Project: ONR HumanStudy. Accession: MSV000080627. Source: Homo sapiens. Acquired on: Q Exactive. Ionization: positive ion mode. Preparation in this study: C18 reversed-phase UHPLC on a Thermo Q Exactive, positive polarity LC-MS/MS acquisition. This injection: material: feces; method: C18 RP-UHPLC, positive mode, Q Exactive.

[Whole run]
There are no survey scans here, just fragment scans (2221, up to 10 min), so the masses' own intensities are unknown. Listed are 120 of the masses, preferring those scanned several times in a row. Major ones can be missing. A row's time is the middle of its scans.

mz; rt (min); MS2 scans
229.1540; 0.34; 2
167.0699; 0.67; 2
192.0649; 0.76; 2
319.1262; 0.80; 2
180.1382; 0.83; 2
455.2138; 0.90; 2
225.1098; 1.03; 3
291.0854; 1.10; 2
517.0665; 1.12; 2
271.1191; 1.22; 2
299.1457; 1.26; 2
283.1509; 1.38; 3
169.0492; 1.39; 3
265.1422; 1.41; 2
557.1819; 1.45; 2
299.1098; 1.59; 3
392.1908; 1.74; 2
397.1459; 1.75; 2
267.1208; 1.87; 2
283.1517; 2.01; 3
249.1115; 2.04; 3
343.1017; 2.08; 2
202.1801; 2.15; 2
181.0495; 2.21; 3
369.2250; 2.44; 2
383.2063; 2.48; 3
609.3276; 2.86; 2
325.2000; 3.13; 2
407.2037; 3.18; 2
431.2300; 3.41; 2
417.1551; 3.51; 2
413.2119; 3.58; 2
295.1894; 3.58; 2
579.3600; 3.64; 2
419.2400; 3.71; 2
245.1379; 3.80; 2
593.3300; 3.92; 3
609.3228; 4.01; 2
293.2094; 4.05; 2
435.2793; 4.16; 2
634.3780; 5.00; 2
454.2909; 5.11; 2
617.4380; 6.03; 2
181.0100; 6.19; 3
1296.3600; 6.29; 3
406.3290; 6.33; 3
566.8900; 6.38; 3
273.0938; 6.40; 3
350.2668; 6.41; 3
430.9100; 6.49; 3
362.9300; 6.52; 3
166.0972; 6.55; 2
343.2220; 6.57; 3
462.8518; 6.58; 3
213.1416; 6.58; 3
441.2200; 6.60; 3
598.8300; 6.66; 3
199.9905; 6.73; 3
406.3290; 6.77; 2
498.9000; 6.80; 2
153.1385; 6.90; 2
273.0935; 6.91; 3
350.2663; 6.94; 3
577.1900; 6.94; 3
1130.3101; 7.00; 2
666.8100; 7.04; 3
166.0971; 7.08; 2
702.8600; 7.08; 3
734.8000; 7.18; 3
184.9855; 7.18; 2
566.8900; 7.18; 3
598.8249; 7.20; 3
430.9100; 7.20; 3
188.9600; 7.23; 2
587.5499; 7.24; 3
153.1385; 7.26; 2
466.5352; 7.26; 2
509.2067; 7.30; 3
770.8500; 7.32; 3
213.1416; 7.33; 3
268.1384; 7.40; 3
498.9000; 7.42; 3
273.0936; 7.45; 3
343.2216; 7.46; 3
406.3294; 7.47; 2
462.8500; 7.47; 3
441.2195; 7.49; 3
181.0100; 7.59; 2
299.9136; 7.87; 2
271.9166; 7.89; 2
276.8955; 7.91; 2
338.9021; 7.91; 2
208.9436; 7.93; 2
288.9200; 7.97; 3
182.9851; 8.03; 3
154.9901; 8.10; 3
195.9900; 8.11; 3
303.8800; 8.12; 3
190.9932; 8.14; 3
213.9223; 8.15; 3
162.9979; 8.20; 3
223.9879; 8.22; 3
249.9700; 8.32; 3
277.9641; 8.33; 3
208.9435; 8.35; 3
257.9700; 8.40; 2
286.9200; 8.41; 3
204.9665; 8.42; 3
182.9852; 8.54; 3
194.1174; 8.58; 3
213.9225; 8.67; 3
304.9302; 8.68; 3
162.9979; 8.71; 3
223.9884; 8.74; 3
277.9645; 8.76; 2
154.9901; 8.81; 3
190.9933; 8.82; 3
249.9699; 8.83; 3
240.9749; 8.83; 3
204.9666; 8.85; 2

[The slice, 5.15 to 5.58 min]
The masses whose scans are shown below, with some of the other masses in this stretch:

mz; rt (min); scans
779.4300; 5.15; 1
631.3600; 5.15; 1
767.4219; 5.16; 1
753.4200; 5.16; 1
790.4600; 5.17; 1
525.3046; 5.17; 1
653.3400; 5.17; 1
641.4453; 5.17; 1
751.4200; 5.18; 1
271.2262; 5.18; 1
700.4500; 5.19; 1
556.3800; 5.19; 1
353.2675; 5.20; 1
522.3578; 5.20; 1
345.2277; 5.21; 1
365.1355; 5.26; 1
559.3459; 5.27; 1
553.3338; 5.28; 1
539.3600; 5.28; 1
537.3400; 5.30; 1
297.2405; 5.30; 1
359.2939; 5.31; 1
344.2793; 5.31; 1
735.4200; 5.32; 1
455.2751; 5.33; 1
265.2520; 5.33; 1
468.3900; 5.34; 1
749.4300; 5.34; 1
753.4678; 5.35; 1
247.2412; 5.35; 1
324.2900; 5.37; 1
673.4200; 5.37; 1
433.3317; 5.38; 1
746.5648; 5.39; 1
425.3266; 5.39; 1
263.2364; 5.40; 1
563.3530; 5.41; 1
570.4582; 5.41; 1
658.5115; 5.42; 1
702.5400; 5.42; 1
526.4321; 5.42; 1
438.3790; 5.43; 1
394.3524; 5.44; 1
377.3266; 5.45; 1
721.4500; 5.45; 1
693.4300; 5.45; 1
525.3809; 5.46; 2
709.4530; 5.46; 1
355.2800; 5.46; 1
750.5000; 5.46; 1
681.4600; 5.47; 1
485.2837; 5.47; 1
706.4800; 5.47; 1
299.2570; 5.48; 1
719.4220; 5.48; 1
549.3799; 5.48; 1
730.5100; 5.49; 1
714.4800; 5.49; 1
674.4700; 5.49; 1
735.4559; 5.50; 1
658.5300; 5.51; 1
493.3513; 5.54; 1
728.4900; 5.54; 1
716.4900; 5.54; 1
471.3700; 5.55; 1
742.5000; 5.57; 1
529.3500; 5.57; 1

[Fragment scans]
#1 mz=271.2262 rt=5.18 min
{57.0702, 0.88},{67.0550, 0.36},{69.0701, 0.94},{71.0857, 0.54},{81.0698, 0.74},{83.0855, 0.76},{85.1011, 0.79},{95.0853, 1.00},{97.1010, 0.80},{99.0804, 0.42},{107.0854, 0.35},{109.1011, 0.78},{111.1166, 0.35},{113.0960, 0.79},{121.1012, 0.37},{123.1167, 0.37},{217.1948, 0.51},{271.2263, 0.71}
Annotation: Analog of FA 18:2;O; mass difference -26.0157, -C2H2. Likely C16H30O3, observed as [M+H]+. Reads as C2H2 fewer. The link is tentative.
Assigned peaks:
57.0702 C4H9+
67.0550 C5H7+
69.0701 C5H9+
71.0857 C5H11+
81.0698 C6H9+
83.0855 C6H11+
85.1011 C6H13+
95.0853 C7H11+
97.1010 C7H13+
99.0804 C6H11O+
107.0854 C8H11+
109.1011 C8H13+
111.1166 C8H15+
113.0960 C7H13O+
121.1012 C9H13+
123.1167 C9H15+
217.1948 C16H25+ loss of 3 H2O
271.2263 C16H31O3+ precursor

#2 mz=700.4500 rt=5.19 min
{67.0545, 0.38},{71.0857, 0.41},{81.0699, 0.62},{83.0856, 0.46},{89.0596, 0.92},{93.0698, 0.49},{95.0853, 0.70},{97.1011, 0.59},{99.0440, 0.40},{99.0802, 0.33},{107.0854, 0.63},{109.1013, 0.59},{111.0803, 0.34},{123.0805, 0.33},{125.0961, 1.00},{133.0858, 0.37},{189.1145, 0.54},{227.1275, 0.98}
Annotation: Best ion formula, uncertain: C35H68NNaO9P+. Confidence 0.83. Likely class: Glycerophospholipids. This ion alone may not settle the call.
Assigned peaks:
67.0545 C5H7+
71.0857 C5H11+
81.0699 C6H9+
83.0856 C6H11+
93.0698 C7H9+
95.0853 C7H11+
97.1011 C7H13+
99.0440 C5H7O2+
99.0802 C6H11O+
107.0854 C8H11+
109.1013 C8H13+
111.0803 C7H11O+
189.1145 C12H15NO+•
227.1275 C12H19O4+

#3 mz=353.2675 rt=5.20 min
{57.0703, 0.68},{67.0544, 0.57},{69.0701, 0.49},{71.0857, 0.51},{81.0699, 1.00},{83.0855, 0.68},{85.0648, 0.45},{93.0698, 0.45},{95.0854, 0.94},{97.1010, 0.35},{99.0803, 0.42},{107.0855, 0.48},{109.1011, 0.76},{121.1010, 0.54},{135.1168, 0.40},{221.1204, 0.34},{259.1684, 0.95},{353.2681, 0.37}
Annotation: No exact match. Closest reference: FA 18:2;O ([M+H]+ 297.2424), shifted by +56.0262 (+C3H4O). Likely C21H36O4, observed as [M+H]+. The formula is firmer than the structure.
Assigned peaks:
57.0703 C4H9+
67.0544 C5H7+
69.0701 C5H9+
71.0857 C5H11+
81.0699 C6H9+
83.0855 C6H11+
85.0648 C5H9O+
93.0698 C7H9+
95.0854 C7H11+
97.1010 C7H13+
99.0803 C6H11O+
107.0855 C8H11+
109.1011 C8H13+
121.1010 C9H13+
135.1168 C10H15+
353.2681 C21H37O4+ precursor

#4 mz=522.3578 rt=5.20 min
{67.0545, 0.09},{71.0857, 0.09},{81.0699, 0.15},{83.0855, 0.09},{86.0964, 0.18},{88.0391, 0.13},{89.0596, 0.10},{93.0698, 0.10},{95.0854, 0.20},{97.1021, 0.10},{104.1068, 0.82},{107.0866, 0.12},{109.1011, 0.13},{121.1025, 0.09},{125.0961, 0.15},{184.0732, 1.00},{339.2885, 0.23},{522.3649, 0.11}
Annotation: lysophosphatidylcholine; LPC 18:1; C26H52NO7P; [M+H]+. The chain is known only by its carbons and double bonds.
Assigned peaks:
67.0545 C5H7+
71.0857 C5H11+
81.0699 C6H9+
83.0855 C6H11+
86.0964 C5H12N+
88.0391 C3H6NO2+
93.0698 C7H9+
95.0854 C7H11+
97.1021 C7H13+
104.1068 C5H14NO+
107.0866 C8H11+
109.1011 C8H13+
184.0732 C5H15NO4P+
339.2885 C21H39O3+

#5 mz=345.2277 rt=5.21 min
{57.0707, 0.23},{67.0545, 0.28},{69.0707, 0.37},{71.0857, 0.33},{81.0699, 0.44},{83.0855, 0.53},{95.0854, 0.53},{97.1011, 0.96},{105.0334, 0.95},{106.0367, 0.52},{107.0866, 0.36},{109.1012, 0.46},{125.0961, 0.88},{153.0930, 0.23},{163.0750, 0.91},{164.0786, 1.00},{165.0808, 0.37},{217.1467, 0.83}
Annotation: Fragments with one fitting formula: 109.1012 C8H13+, 107.0866 C8H11+, 97.1011 C7H13+, 95.0854 C7H11+, 83.0855 C6H11+, 81.0699 C6H9+, 71.0857 C5H11+, 69.0707 C5H9+, 67.0545 C5H7+, 57.0707 C4H9+.

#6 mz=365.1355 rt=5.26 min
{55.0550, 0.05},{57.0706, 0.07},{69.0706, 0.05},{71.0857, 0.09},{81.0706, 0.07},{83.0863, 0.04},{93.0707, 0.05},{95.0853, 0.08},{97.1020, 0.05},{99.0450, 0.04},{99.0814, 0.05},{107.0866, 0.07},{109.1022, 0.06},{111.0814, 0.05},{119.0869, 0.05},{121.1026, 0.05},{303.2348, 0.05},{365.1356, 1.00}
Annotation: Best ion formula, uncertain: C20H22NaO5+. Confidence 0.83.
Assigned peaks:
55.0550 C4H7+
57.0706 C4H9+
69.0706 C5H9+
71.0857 C5H11+
81.0706 C6H9+
83.0863 C6H11+
93.0707 C7H9+
95.0853 C7H11+
97.1020 C7H13+
99.0450 C5H7O2+
99.0814 C6H11O+
107.0866 C8H11+
109.1022 C8H13+
111.0814 C7H11O+
365.1356 C20H22NaO5+ precursor

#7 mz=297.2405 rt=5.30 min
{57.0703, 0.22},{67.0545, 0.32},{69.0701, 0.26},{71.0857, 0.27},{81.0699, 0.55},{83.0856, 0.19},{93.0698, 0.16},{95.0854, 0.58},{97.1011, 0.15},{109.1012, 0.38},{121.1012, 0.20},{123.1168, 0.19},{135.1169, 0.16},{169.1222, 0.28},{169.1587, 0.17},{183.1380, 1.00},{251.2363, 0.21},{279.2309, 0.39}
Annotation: Ion formula C18H33O3+; adduct and structure open. Confidence 1.00.
Assigned peaks:
57.0703 C4H9+
67.0545 C5H7+
69.0701 C5H9+
71.0857 C5H11+
81.0699 C6H9+
83.0856 C6H11+
93.0698 C7H9+
95.0854 C7H11+
97.1011 C7H13+
109.1012 C8H13+
121.1012 C9H13+
123.1168 C9H15+
135.1169 C10H15+
169.1222 C10H17O2+
169.1587 C11H21O+
183.1380 C11H19O2+
251.2363 C17H31O+ loss of CH2O2
279.2309 C18H31O2+ loss of H2O

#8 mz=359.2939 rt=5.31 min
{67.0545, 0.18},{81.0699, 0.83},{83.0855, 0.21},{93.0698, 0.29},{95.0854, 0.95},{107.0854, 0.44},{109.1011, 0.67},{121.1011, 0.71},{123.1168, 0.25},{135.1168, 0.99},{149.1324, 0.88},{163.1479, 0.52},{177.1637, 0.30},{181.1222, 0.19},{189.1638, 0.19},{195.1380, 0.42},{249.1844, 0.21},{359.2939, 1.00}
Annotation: Neutral formula C24H40O3 ([M+H-H2O]+); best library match Lithocholic acid, SMILES CC(CCC(=O)O)C1CCC2C3CCC4CC(O)CCC4(C)C3CCC12C.
Assigned peaks:
67.0545 C5H7+
81.0699 C6H9+
83.0855 C6H11+
93.0698 C7H9+
95.0854 C7H11+
107.0854 C8H11+
109.1011 C8H13+
121.1011 C9H13+
123.1168 C9H15+
135.1168 C10H15+
149.1324 C11H17+
163.1479 C12H19+
177.1637 C13H21+
181.1222 C11H17O2+
189.1638 C14H21+
195.1380 C12H19O2+
249.1844 C16H25O2+
359.2939 C24H39O2+ precursor

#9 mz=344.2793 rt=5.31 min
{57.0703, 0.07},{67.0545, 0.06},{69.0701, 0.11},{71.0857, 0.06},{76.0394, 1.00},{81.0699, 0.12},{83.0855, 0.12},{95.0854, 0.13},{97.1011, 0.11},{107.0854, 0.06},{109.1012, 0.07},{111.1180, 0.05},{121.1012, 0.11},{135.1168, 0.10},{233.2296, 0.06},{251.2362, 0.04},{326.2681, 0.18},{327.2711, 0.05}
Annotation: Ion formula C19H38NO4+; adduct and structure open. Confidence 1.00. Likely class: Carboxylic acids and derivatives.
Assigned peaks:
57.0703 C4H9+
67.0545 C5H7+
69.0701 C5H9+
71.0857 C5H11+
76.0394 C2H6NO2+
81.0699 C6H9+
83.0855 C6H11+
95.0854 C7H11+
97.1011 C7H13+
107.0854 C8H11+
109.1012 C8H13+
111.1180 C8H15+
121.1012 C9H13+
135.1168 C10H15+
251.2362 C17H31O+ loss of C2H7NO3
326.2681 C19H36NO3+ loss of H2O

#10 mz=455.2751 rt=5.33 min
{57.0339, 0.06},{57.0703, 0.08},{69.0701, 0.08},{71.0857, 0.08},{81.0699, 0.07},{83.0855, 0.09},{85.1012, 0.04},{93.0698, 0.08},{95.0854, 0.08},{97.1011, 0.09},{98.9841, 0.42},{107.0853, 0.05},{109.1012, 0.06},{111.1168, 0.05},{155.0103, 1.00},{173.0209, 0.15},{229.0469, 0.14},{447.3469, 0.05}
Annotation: C21H44O8P+; most likely C21H43O8P as [M+H]+. No structure assigned. Confidence 0.95. Likely class: Glycerophospholipids.
Assigned peaks:
57.0339 C3H5O+
57.0703 C4H9+
69.0701 C5H9+
71.0857 C5H11+
81.0699 C6H9+
83.0855 C6H11+
85.1012 C6H13+
93.0698 C7H9+
95.0854 C7H11+
97.1011 C7H13+
98.9841 H4O4P+
107.0853 C8H11+
109.1012 C8H13+
111.1168 C8H15+
155.0103 C3H8O5P+
173.0209 C3H10O6P+
229.0469 C6H14O7P+

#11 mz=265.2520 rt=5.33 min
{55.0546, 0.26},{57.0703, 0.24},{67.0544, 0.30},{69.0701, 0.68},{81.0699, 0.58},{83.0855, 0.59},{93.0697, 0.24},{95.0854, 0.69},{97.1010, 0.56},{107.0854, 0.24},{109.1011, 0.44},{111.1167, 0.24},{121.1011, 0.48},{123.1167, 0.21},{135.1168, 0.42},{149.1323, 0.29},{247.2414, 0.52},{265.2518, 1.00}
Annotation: Ion formula C18H33O+; adduct and structure open. Confidence 1.00.
Assigned peaks:
55.0546 C4H7+
57.0703 C4H9+
67.0544 C5H7+
69.0701 C5H9+
81.0699 C6H9+
83.0855 C6H11+
93.0697 C7H9+
95.0854 C7H11+
97.1010 C7H13+
107.0854 C8H11+
109.1011 C8H13+
111.1167 C8H15+
121.1011 C9H13+
123.1167 C9H15+
135.1168 C10H15+
149.1323 C11H17+
247.2414 C18H31+ loss of H2O
265.2518 C18H33O+ precursor

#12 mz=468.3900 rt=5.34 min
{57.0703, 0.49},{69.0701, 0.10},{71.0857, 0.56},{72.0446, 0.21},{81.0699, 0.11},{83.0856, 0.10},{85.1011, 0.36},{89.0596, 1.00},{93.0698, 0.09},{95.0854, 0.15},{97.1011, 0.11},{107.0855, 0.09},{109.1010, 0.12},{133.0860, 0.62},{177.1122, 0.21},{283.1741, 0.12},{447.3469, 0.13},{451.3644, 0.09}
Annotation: Ion formula C24H54NO7+; adduct and structure open. Confidence 1.00.
Assigned peaks:
57.0703 C4H9+
69.0701 C5H9+
71.0857 C5H11+
81.0699 C6H9+
83.0856 C6H11+
85.1011 C6H13+
93.0698 C7H9+
95.0854 C7H11+
97.1011 C7H13+
107.0855 C8H11+
109.1010 C8H13+
283.1741 C12H27O7+
451.3644 C24H51O7+ loss of NH3

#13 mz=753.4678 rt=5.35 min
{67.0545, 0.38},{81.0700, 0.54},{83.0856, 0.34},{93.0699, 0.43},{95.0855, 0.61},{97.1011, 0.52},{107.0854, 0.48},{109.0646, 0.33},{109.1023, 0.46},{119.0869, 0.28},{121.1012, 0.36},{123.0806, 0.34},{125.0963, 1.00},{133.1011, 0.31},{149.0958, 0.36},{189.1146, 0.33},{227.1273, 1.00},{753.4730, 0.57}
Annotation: Fragments with one fitting formula: 133.1011 C10H13+, 121.1012 C9H13+, 109.1023 C8H13+, 107.0854 C8H11+, 97.1011 C7H13+, 95.0855 C7H11+, 93.0699 C7H9+, 83.0856 C6H11+, 81.0700 C6H9+, 67.0545 C5H7+.

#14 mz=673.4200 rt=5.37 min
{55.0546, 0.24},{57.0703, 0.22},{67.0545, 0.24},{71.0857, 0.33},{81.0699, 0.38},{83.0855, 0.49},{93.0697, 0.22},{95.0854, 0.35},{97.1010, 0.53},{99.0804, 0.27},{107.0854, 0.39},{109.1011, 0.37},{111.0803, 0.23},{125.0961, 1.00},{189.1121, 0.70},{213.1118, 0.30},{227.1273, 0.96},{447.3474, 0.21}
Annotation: Fragments with one fitting formula: 109.1011 C8H13+, 107.0854 C8H11+, 97.1010 C7H13+, 95.0854 C7H11+, 93.0697 C7H9+, 83.0855 C6H11+, 81.0699 C6H9+, 71.0857 C5H11+, 67.0545 C5H7+, 57.0703 C4H9+, 55.0546 C4H7+.

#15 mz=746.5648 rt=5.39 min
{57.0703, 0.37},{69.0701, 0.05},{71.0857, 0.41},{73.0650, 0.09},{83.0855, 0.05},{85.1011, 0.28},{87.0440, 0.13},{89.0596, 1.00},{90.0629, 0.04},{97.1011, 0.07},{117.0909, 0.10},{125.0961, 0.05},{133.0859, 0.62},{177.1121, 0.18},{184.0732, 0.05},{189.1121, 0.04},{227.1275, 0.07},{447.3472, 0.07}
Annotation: C37H80NO13+; most likely C37H76O13 as [M+NH4]+. No structure assigned. Confidence 0.97. Likely class: Organooxygen compounds.
Assigned peaks:
57.0703 C4H9+
69.0701 C5H9+
71.0857 C5H11+
73.0650 C4H9O+
83.0855 C6H11+
85.1011 C6H13+
87.0440 C4H7O2+
89.0596 C4H9O2+
97.1011 C7H13+
117.0909 C6H13O2+
133.0859 C6H13O3+
177.1121 C8H17O4+
227.1275 C12H19O4+

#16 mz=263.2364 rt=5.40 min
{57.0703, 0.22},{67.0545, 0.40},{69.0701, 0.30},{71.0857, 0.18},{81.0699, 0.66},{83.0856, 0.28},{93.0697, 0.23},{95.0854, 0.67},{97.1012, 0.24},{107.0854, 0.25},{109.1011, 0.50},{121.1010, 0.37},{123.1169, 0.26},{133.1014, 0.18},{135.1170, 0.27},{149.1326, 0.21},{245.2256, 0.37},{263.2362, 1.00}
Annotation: Ion formula C18H31O+; adduct and structure open. Confidence 1.00. Likely class: Fatty Acyls.
Assigned peaks:
57.0703 C4H9+
67.0545 C5H7+
69.0701 C5H9+
71.0857 C5H11+
81.0699 C6H9+
83.0856 C6H11+
93.0697 C7H9+
95.0854 C7H11+
97.1012 C7H13+
107.0854 C8H11+
109.1011 C8H13+
121.1010 C9H13+
123.1169 C9H15+
133.1014 C10H13+
135.1170 C10H15+
149.1326 C11H17+
245.2256 C18H29+ loss of H2O
263.2362 C18H31O+ precursor

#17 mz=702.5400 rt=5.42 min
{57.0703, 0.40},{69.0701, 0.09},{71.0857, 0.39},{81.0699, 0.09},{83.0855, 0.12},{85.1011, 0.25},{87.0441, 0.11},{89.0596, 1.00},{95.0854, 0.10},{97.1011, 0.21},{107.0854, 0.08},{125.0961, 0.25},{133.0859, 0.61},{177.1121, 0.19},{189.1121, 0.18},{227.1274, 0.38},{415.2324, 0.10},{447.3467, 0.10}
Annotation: C35H76NO12+; most likely C35H72O12 as [M+NH4]+. No structure assigned. Confidence 0.91.
Assigned peaks:
57.0703 C4H9+
69.0701 C5H9+
71.0857 C5H11+
81.0699 C6H9+
83.0855 C6H11+
85.1011 C6H13+
87.0441 C4H7O2+
89.0596 C4H9O2+
95.0854 C7H11+
97.1011 C7H13+
107.0854 C8H11+
133.0859 C6H13O3+
177.1121 C8H17O4+
189.1121 C9H17O4+
227.1274 C12H19O4+

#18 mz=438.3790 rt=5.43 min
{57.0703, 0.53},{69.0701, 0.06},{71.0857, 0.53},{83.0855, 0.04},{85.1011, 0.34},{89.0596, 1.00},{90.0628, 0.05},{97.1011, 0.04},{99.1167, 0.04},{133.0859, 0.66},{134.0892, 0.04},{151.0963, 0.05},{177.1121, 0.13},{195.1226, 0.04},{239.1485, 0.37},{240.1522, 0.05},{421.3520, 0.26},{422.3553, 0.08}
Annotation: C23H52NO6+; most likely C23H48O6 as [M+NH4]+. No structure assigned. Confidence 0.98. Likely class: Organooxygen compounds.
Assigned peaks:
57.0703 C4H9+
69.0701 C5H9+
71.0857 C5H11+
83.0855 C6H11+
85.1011 C6H13+
97.1011 C7H13+
99.1167 C7H15+
151.0963 C6H15O4+
195.1226 C8H19O5+
239.1485 C10H23O6+
421.3520 C23H49O6+ loss of NH3

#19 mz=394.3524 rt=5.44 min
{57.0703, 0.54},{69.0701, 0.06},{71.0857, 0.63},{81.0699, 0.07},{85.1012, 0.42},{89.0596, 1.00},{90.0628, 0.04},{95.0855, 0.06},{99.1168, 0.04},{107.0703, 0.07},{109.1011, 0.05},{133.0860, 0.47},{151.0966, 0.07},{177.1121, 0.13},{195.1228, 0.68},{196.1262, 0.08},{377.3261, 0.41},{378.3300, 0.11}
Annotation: C21H48NO5+; most likely C21H44O5 as [M+NH4]+. No structure assigned. Confidence 0.99.
Assigned peaks:
57.0703 C4H9+
69.0701 C5H9+
71.0857 C5H11+
81.0699 C6H9+
85.1012 C6H13+
95.0855 C7H11+
99.1168 C7H15+
107.0703 C4H11O3+
109.1011 C8H13+
151.0966 C6H15O4+
195.1228 C8H19O5+
377.3261 C21H45O5+ loss of NH3

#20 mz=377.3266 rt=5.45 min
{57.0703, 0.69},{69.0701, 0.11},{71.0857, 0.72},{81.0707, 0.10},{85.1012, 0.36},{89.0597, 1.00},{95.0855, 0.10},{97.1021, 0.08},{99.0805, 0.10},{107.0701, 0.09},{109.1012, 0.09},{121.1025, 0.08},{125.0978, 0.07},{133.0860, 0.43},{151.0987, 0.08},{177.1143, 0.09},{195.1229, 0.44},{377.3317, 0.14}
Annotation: Elutes with scan 19, and together they fit one molecule, C21H44O5, as [M+NH4]+ there and [M+H]+ here. The ion is then C21H45O5+.
Assigned peaks:
57.0703 C4H9+
69.0701 C5H9+
71.0857 C5H11+
81.0707 C6H9+
85.1012 C6H13+
95.0855 C7H11+
97.1021 C7H13+
99.0805 C6H11O+
107.0701 C4H11O3+
109.1012 C8H13+
195.1229 C8H19O5+
Possible structures for C21H44O5 [M+H]+ (probability):
2-[2-[2-(2-tridecoxyethoxy)ethoxy]ethoxy]ethanol, CCCCCCCCCCCCCOCCOCCOCCOCCO (0.32)
something else (0.68)

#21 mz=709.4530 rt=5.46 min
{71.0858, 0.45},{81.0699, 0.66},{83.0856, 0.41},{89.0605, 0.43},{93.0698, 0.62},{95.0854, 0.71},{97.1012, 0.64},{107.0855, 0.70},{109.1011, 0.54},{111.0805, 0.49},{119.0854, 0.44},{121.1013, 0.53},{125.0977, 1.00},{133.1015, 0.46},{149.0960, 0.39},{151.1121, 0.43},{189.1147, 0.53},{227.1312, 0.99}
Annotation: Fragments with one fitting formula: 133.1015 C10H13+, 121.1013 C9H13+, 119.0854 C9H11+, 109.1011 C8H13+, 107.0855 C8H11+, 97.1012 C7H13+, 95.0854 C7H11+, 93.0698 C7H9+, 89.0605 C4H9O2+, 83.0856 C6H11+, 81.0699 C6H9+, 71.0858 C5H11+.

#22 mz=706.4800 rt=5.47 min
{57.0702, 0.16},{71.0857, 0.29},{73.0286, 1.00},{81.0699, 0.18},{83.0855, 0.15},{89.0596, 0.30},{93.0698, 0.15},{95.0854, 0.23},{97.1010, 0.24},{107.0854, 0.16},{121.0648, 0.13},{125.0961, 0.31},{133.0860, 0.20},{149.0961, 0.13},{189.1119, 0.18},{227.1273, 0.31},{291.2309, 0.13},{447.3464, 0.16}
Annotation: Fragments with one fitting formula: 107.0854 C8H11+, 97.1010 C7H13+, 95.0854 C7H11+, 93.0698 C7H9+, 89.0596 C4H9O2+, 83.0855 C6H11+, 81.0699 C6H9+, 73.0286 C3H5O2+, 71.0857 C5H11+, 57.0702 C4H9+.

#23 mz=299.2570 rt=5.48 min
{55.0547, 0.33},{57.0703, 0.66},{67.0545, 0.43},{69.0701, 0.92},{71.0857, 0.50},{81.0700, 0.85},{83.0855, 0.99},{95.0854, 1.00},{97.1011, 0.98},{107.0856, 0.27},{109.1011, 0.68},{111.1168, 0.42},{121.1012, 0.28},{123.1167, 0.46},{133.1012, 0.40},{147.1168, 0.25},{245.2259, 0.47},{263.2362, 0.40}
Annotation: Ion formula C18H35O3+; adduct and structure open. Confidence 1.00.
Assigned peaks:
55.0547 C4H7+
57.0703 C4H9+
67.0545 C5H7+
69.0701 C5H9+
71.0857 C5H11+
81.0700 C6H9+
83.0855 C6H11+
95.0854 C7H11+
97.1011 C7H13+
107.0856 C8H11+
109.1011 C8H13+
111.1168 C8H15+
121.1012 C9H13+
123.1167 C9H15+
133.1012 C10H13+
147.1168 C11H15+
245.2259 C18H29+ loss of 3 H2O
263.2362 C18H31O+ loss of 2 H2O

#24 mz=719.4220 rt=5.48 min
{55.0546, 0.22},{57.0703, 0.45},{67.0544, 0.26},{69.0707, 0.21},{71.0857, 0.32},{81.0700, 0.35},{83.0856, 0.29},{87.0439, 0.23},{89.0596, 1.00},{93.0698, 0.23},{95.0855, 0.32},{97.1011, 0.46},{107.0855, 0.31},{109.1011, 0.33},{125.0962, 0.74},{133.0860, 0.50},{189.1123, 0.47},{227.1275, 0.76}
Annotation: Fragments with one fitting formula: 109.1011 C8H13+, 107.0855 C8H11+, 97.1011 C7H13+, 95.0855 C7H11+, 93.0698 C7H9+, 89.0596 C4H9O2+, 87.0439 C4H7O2+, 83.0856 C6H11+, 81.0700 C6H9+, 71.0857 C5H11+, 69.0707 C5H9+, 67.0544 C5H7+, 57.0703 C4H9+, 55.0546 C4H7+. Candidate ion formulas, none certain: C36H63O14+ 0.23.

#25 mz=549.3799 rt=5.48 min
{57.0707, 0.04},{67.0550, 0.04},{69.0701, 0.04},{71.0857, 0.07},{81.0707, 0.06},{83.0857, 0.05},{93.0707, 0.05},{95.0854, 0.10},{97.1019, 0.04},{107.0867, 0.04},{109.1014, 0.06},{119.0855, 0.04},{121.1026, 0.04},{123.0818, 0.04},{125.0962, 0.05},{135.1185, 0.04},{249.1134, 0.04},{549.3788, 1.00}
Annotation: Fragments with one fitting formula: 119.0855 C9H11+, 109.1014 C8H13+, 107.0867 C8H11+, 97.1019 C7H13+, 95.0854 C7H11+, 93.0707 C7H9+, 83.0857 C6H11+, 81.0707 C6H9+, 71.0857 C5H11+, 69.0701 C5H9+, 67.0550 C5H7+, 57.0707 C4H9+. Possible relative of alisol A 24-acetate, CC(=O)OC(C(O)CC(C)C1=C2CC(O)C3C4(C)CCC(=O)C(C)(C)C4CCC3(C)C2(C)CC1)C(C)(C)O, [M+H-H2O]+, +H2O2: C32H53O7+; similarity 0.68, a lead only.

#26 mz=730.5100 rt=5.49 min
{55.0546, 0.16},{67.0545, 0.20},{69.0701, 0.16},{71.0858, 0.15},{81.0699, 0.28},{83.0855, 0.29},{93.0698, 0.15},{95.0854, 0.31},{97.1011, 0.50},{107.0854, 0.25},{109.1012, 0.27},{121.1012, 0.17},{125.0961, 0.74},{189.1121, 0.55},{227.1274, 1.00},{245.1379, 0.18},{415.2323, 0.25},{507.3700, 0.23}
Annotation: Best ion formula, uncertain: C39H72NO11+.
Assigned peaks:
55.0546 C4H7+
67.0545 C5H7+
69.0701 C5H9+
71.0858 C5H11+
81.0699 C6H9+
83.0855 C6H11+
93.0698 C7H9+
95.0854 C7H11+
97.1011 C7H13+
107.0854 C8H11+
109.1012 C8H13+
121.1012 C9H13+
189.1121 C9H17O4+
227.1274 C12H19O4+
245.1379 C12H21O5+
415.2323 C21H35O8+
507.3700 C30H51O6+

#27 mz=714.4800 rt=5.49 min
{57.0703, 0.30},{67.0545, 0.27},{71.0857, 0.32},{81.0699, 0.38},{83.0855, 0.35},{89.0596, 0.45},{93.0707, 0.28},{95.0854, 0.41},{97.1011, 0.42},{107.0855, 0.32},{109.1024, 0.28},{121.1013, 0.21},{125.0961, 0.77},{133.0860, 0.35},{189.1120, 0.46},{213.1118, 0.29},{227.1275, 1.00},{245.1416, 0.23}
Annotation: Best ion formula, uncertain: C38H68NO11+. Confidence 0.55.
Assigned peaks:
57.0703 C4H9+
67.0545 C5H7+
71.0857 C5H11+
81.0699 C6H9+
83.0855 C6H11+
93.0707 C7H9+
95.0854 C7H11+
97.1011 C7H13+
107.0855 C8H11+
121.1013 C9H13+
189.1120 C9H17O4+
213.1118 C11H17O4+
227.1275 C12H19O4+
245.1416 C15H19NO2+•

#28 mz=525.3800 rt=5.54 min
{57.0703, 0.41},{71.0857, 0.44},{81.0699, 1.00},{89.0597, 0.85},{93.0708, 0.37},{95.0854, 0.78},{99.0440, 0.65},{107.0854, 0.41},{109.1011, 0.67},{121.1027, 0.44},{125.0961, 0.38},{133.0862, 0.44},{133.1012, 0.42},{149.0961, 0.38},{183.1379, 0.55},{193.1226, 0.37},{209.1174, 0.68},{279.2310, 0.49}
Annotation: Best ion formula, uncertain: C30H53O7+. This scan alone may not settle the call. Confidence 0.57.
Assigned peaks:
57.0703 C4H9+
71.0857 C5H11+
81.0699 C6H9+
93.0708 C7H9+
95.0854 C7H11+
99.0440 C5H7O2+
107.0854 C8H11+
109.1011 C8H13+
133.1012 C10H13+
149.0961 C10H13O+
183.1379 C11H19O2+
193.1226 C12H17O2+
209.1174 C12H17O3+
279.2310 C18H31O2+

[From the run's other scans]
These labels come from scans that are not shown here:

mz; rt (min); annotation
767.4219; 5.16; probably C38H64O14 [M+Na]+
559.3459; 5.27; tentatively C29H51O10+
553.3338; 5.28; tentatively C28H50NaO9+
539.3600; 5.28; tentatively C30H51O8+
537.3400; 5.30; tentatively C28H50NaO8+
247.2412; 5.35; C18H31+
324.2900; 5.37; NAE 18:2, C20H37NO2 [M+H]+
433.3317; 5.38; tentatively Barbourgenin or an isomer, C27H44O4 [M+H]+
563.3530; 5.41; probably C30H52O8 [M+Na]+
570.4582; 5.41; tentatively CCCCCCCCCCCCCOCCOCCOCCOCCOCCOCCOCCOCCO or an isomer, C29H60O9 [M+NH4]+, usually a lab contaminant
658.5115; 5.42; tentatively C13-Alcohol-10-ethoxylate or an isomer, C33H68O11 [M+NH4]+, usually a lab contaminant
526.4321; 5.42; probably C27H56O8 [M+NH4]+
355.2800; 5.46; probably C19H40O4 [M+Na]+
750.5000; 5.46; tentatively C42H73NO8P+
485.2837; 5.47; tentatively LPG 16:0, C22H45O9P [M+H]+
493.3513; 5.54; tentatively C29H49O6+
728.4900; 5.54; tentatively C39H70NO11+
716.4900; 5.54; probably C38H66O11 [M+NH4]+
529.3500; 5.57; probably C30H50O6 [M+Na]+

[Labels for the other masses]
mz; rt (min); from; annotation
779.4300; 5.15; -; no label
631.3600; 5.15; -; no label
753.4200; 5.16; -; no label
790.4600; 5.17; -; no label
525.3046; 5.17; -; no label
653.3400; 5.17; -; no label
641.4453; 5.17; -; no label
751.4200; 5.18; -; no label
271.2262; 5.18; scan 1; probably C16H30O3 [M+H]+
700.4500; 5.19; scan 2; tentatively C35H68NNaO9P+
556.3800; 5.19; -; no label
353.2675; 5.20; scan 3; probably C21H36O4 [M+H]+
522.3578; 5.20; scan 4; LPC 18:1, C26H52NO7P [M+H]+
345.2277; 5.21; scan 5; no label
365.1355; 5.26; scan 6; tentatively C20H22NaO5+
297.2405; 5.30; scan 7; C18H33O3+
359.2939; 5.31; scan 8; putatively Lithocholic acid, C24H40O3 [M+H-H2O]+
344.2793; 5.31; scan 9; C19H38NO4+
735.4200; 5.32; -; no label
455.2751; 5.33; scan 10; probably C21H43O8P [M+H]+
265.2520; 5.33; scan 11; C18H33O+
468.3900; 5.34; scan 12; C24H54NO7+
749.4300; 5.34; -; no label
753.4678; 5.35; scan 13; no label
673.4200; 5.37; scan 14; no label
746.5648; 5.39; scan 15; probably C37H76O13 [M+NH4]+
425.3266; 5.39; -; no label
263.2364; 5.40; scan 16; C18H31O+
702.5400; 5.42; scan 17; probably C35H72O12 [M+NH4]+
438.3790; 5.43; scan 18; probably C23H48O6 [M+NH4]+
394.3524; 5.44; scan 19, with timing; probably [M+NH4]+ of the molecule that gives 377.3266 (C21H44O5)
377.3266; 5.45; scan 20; probably C21H44O5 [M+H]+
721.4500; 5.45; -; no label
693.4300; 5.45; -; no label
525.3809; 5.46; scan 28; tentatively C30H53O7+
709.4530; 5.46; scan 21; no label
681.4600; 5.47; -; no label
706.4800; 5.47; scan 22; no label
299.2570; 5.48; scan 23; C18H35O3+
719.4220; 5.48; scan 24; no label
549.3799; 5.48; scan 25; no label
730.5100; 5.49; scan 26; tentatively C39H72NO11+
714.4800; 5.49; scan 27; tentatively C38H68NO11+
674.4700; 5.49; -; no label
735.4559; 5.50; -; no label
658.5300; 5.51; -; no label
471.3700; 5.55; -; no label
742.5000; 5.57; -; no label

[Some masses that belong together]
- At 5.45 min, 2 masses probably come from one molecule, C21H44O5: 377.3266 [M+H]+ and 394.3524 [M+NH4]+.